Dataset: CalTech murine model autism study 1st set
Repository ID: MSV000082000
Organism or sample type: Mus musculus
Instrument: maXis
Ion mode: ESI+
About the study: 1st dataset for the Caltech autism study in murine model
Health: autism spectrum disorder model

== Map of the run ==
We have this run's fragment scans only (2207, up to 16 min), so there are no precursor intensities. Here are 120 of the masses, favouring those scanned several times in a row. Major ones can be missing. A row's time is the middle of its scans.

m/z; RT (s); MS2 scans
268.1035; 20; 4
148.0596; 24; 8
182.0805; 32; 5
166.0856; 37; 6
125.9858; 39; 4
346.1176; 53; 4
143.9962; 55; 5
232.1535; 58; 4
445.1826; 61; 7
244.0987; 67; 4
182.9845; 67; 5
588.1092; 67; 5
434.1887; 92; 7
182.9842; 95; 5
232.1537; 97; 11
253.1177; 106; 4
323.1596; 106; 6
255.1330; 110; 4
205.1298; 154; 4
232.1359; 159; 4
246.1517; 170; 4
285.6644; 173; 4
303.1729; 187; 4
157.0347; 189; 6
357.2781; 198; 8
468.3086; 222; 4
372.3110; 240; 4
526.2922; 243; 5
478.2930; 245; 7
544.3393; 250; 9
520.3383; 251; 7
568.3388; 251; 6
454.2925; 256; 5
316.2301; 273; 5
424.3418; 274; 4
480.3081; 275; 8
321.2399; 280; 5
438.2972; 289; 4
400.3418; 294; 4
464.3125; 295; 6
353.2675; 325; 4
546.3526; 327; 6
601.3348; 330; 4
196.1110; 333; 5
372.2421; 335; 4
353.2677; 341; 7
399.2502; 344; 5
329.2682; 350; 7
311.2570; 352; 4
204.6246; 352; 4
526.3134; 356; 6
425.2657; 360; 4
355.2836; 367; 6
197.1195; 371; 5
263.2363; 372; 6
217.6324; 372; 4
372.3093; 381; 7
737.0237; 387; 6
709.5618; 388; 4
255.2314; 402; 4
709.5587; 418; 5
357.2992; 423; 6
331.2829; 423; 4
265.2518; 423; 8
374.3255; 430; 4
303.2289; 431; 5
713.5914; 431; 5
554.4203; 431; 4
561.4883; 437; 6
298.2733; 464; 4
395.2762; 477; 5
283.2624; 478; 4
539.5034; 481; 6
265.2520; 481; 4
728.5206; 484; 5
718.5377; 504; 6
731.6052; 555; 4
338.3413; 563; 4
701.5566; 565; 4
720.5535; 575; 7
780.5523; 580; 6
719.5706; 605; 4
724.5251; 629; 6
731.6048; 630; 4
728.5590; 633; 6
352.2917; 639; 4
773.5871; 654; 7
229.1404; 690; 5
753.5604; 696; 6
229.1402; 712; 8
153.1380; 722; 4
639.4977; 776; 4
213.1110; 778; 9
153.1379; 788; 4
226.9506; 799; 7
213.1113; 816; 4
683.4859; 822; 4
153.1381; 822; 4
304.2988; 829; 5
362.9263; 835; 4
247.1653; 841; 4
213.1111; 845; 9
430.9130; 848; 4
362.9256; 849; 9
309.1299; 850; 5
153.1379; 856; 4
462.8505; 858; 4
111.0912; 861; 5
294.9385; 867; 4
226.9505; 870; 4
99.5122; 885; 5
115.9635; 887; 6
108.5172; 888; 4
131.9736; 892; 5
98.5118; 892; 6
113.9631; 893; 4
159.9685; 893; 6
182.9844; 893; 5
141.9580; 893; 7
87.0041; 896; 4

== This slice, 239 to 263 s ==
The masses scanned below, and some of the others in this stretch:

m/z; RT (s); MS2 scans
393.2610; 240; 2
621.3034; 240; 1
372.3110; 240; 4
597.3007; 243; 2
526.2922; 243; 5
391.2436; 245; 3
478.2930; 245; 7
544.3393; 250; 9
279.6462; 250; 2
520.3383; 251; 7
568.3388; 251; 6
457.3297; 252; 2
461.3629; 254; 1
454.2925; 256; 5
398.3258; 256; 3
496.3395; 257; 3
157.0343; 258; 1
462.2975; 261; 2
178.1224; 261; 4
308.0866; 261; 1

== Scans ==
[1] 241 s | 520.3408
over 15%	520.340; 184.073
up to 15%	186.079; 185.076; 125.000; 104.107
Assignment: Level 3: LPC 18:2 | C26H50NO7P | [M+H]+.
Peak formulas, by exact mass:
  520.340: C26H51NO7P+ (precursor)
  184.073: C5H15NO4P+
  125.000: C2H6O4P+

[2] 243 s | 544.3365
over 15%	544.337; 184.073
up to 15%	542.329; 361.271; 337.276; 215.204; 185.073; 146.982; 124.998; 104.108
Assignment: C28H51NO7P+; most likely C28H50NO7P as [M+H]+. No structure assigned. A better scan would help confirm this.
Peak formulas, by exact mass:
  544.337: C28H51NO7P+ (precursor)
  184.073: C5H15NO4P+
  124.998: C2H6O4P+

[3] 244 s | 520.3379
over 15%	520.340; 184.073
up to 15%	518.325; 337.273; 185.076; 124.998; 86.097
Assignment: Likely the lipid LPC 18:2 (C26H50NO7P, [M+H]+).
Peak formulas, by exact mass:
  520.340: C26H51NO7P+ (precursor)
  184.073: C5H15NO4P+
  124.998: C2H6O4P+

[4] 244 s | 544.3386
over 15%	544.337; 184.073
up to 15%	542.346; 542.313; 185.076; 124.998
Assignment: Tentatively the lipid LPC 20:4 (C28H50NO7P, [M+H]+). A better scan would help confirm this.
Peak formulas, by exact mass:
  544.337: C28H51NO7P+ (precursor)
  184.073: C5H15NO4P+

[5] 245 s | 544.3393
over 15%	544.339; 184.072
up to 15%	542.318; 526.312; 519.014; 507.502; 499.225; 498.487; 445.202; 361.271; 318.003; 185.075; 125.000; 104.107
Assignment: lysophosphatidylcholine; LPC 20:4; C28H50NO7P; [M+H]+. Double-bond position and branching are not determined.
Peak formulas, by exact mass:
  544.339: C28H51NO7P+ (precursor)
  184.072: C5H15NO4P+

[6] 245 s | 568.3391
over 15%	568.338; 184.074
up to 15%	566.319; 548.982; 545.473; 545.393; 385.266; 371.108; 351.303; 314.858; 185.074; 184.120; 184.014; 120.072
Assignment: [M+H]+ of LPC 22:6, C30H50NO7P (rule-based lipid annotation).
Peak formulas, by exact mass:
  568.338: C30H51NO7P+ (precursor)
  184.074: C5H15NO4P+

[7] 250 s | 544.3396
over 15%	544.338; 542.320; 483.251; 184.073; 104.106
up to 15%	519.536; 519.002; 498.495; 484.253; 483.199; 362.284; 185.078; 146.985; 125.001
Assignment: Tentatively the lipid LPC 20:4 (C28H50NO7P, [M+H]+).

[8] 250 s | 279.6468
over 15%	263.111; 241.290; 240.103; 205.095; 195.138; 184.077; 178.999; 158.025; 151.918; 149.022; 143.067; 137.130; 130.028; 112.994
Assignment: No confident formula. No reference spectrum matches.

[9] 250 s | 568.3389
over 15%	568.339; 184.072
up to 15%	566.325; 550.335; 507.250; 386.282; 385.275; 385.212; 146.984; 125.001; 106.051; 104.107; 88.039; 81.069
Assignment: Likely the lipid LPC 22:6 (C30H50NO7P, [M+H]+).
Peak formulas, by exact mass:
  568.339: C30H51NO7P+ (precursor)
  385.212: C20H34O5P+ loss of C10H17NO2
  184.072: C5H15NO4P+
  146.984: C4H4O4P+
  104.107: C5H14NO+
  88.039: C3H6NO2+
  81.069: C6H9+

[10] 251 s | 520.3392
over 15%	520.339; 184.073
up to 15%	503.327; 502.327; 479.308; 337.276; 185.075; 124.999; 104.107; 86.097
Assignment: lysophosphatidylcholine; LPC 18:2; C26H50NO7P; [M+H]+.
Peak formulas, by exact mass:
  520.339: C26H51NO7P+ (precursor)
  502.327: C26H49NO6P+ loss of H2O
  184.073: C5H15NO4P+
  124.999: C2H6O4P+
  104.107: C5H14NO+

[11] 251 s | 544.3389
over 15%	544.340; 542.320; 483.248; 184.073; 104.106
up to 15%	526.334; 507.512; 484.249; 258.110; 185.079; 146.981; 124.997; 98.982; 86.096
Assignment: Likely the lipid LPC 20:4 (C28H50NO7P, [M+H]+).
Peak formulas, by exact mass:
  544.340: C28H51NO7P+ (precursor)
  185.079: C9H13O4+
  184.073: C5H15NO4P+
  104.106: C5H14NO+
  86.096: C5H12N+

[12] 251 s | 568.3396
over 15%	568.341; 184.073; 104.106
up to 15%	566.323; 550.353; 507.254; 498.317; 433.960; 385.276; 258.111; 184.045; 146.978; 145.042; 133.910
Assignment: Likely the lipid LPC 22:6 (C30H50NO7P, [M+H]+).
Peak formulas, by exact mass:
  568.341: C30H51NO7P+ (precursor)
  184.073: C5H15NO4P+
  104.106: C5H14NO+

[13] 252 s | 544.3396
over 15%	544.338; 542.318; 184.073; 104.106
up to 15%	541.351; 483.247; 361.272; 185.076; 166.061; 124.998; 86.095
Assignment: Lipid: LPC 20:4 (C28H50NO7P, [M+H]+).
Peak formulas, by exact mass:
  544.338: C28H51NO7P+ (precursor)
  184.073: C5H15NO4P+
  124.998: C2H6O4P+
  104.106: C5H14NO+

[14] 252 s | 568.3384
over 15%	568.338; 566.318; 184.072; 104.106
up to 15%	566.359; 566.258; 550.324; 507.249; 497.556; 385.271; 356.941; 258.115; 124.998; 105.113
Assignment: Fragments are those of a lysophosphatidylcholine. Mass fits LPC 22:6, C30H50NO7P, as [M+H]+. The chain is known only by its carbons and double bonds.
Peak formulas, by exact mass:
  568.338: C30H51NO7P+ (precursor)
  550.324: C30H49NO6P+ loss of H2O
  184.072: C5H15NO4P+
  124.998: C2H6O4P+
  104.106: C5H14NO+

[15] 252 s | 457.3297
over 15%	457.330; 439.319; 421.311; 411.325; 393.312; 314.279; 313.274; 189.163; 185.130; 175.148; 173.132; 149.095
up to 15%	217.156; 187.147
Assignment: Ion formula C29H45O4+; adduct and structure open.
Peak formulas, by exact mass:
  457.330: C29H45O4+ (precursor)
  439.319: C29H43O3+ loss of H2O
  421.311: C29H41O2+ loss of 2 H2O
  411.325: C28H43O2+ loss of CH2O2
  393.312: C28H41O+ loss of CH2O2 + H2O
  313.274: C19H37O3+ loss of C10H8O
  217.156: C15H21O+
  189.163: C14H21+
  187.147: C14H19+
  185.130: C14H17+
  175.148: C13H19+
  173.132: C13H17+
  149.095: C10H13O+

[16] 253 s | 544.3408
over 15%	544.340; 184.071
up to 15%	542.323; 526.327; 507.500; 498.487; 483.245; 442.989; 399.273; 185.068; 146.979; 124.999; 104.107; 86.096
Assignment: Tentatively the lipid LPC 20:4 (C28H50NO7P, [M+H]+).
Peak formulas, by exact mass:
  544.340: C28H51NO7P+ (precursor)
  526.327: C28H49NO6P+ loss of H2O
  184.071: C5H15NO4P+
  104.107: C5H14NO+
  86.096: C5H12N+

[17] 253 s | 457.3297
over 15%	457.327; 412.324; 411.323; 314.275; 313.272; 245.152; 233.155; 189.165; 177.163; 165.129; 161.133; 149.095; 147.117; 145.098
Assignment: Ion formula probably C29H45O4+.
Peak formulas, by exact mass:
  457.327: C29H45O4+ (precursor)
  411.323: C28H43O2+ loss of CH2O2
  313.272: C19H37O3+ loss of C10H8O
  245.152: C16H21O2+
  177.163: C13H21+
  161.133: C12H17+
  149.095: C10H13O+
  147.117: C11H15+

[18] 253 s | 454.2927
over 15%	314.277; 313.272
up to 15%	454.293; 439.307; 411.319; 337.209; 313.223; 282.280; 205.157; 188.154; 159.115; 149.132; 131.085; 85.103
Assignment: Fragments are those of a lysophosphatidylethanolamine. Mass fits LPE 16:0, C21H44NO7P, as [M+H]+. Branching and the place of the chain on the backbone are not determined.
Peak formulas, by exact mass:
  454.293: C21H45NO7P+ (precursor)
  313.272: C19H37O3+ loss of C2H8NO4P

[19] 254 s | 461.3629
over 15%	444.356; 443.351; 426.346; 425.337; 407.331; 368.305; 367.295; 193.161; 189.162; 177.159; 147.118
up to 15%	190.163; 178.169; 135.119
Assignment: Mass differences fit H2O to 443.351, 3 H2O to 407.331. No confident formula. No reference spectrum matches.

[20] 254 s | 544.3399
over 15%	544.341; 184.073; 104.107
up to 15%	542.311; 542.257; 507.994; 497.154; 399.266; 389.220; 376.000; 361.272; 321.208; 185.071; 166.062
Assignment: LPC 20:4, C28H50NO7P, [M+H]+; lysophosphatidylcholine by its class-specific fragments.
Peak formulas, by exact mass:
  544.341: C28H51NO7P+ (precursor)
  361.272: C23H37O3+ loss of C5H14NO4P
  184.073: C5H15NO4P+
  166.062: C5H13NO3P+
  104.107: C5H14NO+

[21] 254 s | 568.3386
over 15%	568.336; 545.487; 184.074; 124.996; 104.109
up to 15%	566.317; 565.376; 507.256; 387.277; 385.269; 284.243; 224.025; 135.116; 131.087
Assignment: Tentatively the lipid LPC 22:6 (C30H50NO7P, [M+H]+).

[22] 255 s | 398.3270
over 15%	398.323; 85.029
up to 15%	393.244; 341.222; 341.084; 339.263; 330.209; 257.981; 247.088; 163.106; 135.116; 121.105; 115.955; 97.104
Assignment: Ion formula C23H44NO4+; adduct and structure open. A better scan would help confirm this.

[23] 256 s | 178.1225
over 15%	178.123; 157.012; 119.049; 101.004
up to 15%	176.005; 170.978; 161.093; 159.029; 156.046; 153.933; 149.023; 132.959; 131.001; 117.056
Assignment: Ion formula probably C11H16NO+. Much of the strong signal is not assigned to this ion.

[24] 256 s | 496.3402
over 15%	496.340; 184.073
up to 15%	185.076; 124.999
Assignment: Ion formula C24H51NO7P+; adduct and structure open. Likely class: Glycerophospholipids.
Peak formulas, by exact mass:
  496.340: C24H51NO7P+ (precursor)
  184.073: C5H15NO4P+
  124.999: C2H6O4P+

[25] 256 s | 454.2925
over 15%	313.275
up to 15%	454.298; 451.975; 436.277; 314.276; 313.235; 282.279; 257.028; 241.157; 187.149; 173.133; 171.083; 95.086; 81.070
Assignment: [M+H]+ of LPE 16:0, C21H44NO7P (rule-based lipid annotation).
Peak formulas, by exact mass:
  313.235: C18H33O4+
  282.279: C18H36NO+ loss of C3H9O6P
  241.157: C17H21O+
  95.086: C7H11+
  81.070: C6H9+

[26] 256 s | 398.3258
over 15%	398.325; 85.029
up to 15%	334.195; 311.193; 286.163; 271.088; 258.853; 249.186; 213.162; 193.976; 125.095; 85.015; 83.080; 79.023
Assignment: Ion formula probably C23H44NO4+.

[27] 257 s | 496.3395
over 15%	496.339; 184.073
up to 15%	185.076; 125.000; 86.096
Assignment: Ion formula C24H51NO7P+; adduct and structure open. Likely class: Glycerophospholipids.
Peak formulas, by exact mass:
  496.339: C24H51NO7P+ (precursor)
  184.073: C5H15NO4P+
  125.000: C2H6O4P+

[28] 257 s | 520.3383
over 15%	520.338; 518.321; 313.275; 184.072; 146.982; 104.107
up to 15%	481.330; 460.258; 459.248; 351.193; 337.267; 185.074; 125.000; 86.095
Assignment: C26H51NO7P+; most likely C26H50NO7P as [M+H]+. No structure assigned.

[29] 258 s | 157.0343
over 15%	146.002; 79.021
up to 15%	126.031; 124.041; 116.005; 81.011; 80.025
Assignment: Ion formula probably C4H13O2S2+.
Peak formulas, by exact mass:
  79.021: C2H7OS+ loss of C2H6OS

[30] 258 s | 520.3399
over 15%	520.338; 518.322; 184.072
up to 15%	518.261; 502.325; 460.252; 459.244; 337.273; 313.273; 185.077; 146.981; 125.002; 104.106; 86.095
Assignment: C26H51NO7P+; most likely C26H50NO7P as [M+H]+. No structure assigned.
Peak formulas, by exact mass:
  520.338: C26H51NO7P+ (precursor)
  502.325: C26H49NO6P+ loss of H2O
  337.273: C21H37O3+ loss of C5H14NO4P
  313.273: C19H37O3+
  184.072: C5H15NO4P+
  104.106: C5H14NO+
  86.095: C5H12N+

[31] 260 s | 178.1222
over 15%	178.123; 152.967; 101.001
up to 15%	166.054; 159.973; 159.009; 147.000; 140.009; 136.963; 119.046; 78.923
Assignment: Ion formula probably C11H16NO+. A better scan would help confirm this. Much of the strong signal is not assigned to this ion.

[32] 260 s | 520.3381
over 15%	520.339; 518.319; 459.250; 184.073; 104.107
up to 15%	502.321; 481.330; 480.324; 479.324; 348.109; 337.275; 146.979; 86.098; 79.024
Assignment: Tentatively the lipid LPC 18:2 (C26H50NO7P, [M+H]+).
Peak formulas, by exact mass:
  520.339: C26H51NO7P+ (precursor)
  481.330: C24H50O7P+ loss of C2HN
  184.073: C5H15NO4P+
  104.107: C5H14NO+

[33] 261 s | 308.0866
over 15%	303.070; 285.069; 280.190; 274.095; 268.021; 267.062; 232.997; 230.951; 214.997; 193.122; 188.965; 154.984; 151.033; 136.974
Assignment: No confident formula. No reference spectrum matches.

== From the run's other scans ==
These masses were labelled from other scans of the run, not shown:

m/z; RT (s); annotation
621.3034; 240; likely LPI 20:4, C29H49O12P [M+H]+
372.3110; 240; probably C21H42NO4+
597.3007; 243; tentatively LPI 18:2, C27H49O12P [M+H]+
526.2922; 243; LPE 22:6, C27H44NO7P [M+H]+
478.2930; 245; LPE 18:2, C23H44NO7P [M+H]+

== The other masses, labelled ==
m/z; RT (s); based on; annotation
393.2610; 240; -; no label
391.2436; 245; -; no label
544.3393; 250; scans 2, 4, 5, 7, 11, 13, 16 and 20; LPC 20:4, C28H50NO7P [M+H]+
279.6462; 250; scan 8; no label
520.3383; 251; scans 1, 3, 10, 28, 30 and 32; LPC 18:2, C26H50NO7P [M+H]+
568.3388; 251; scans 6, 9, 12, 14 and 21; LPC 22:6, C30H50NO7P [M+H]+
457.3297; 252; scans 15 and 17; C29H45O4+
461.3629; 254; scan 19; no label
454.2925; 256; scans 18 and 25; LPE 16:0, C21H44NO7P [M+H]+
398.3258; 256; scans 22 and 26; probably C23H44NO4+
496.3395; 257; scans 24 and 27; C24H51NO7P+
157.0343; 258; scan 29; tentatively C4H13O2S2+
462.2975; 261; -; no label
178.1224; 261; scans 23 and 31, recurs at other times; tentatively C11H16NO+ (the spectrum may be mixed) (perhaps background, or a peak's tail)
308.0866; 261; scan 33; no label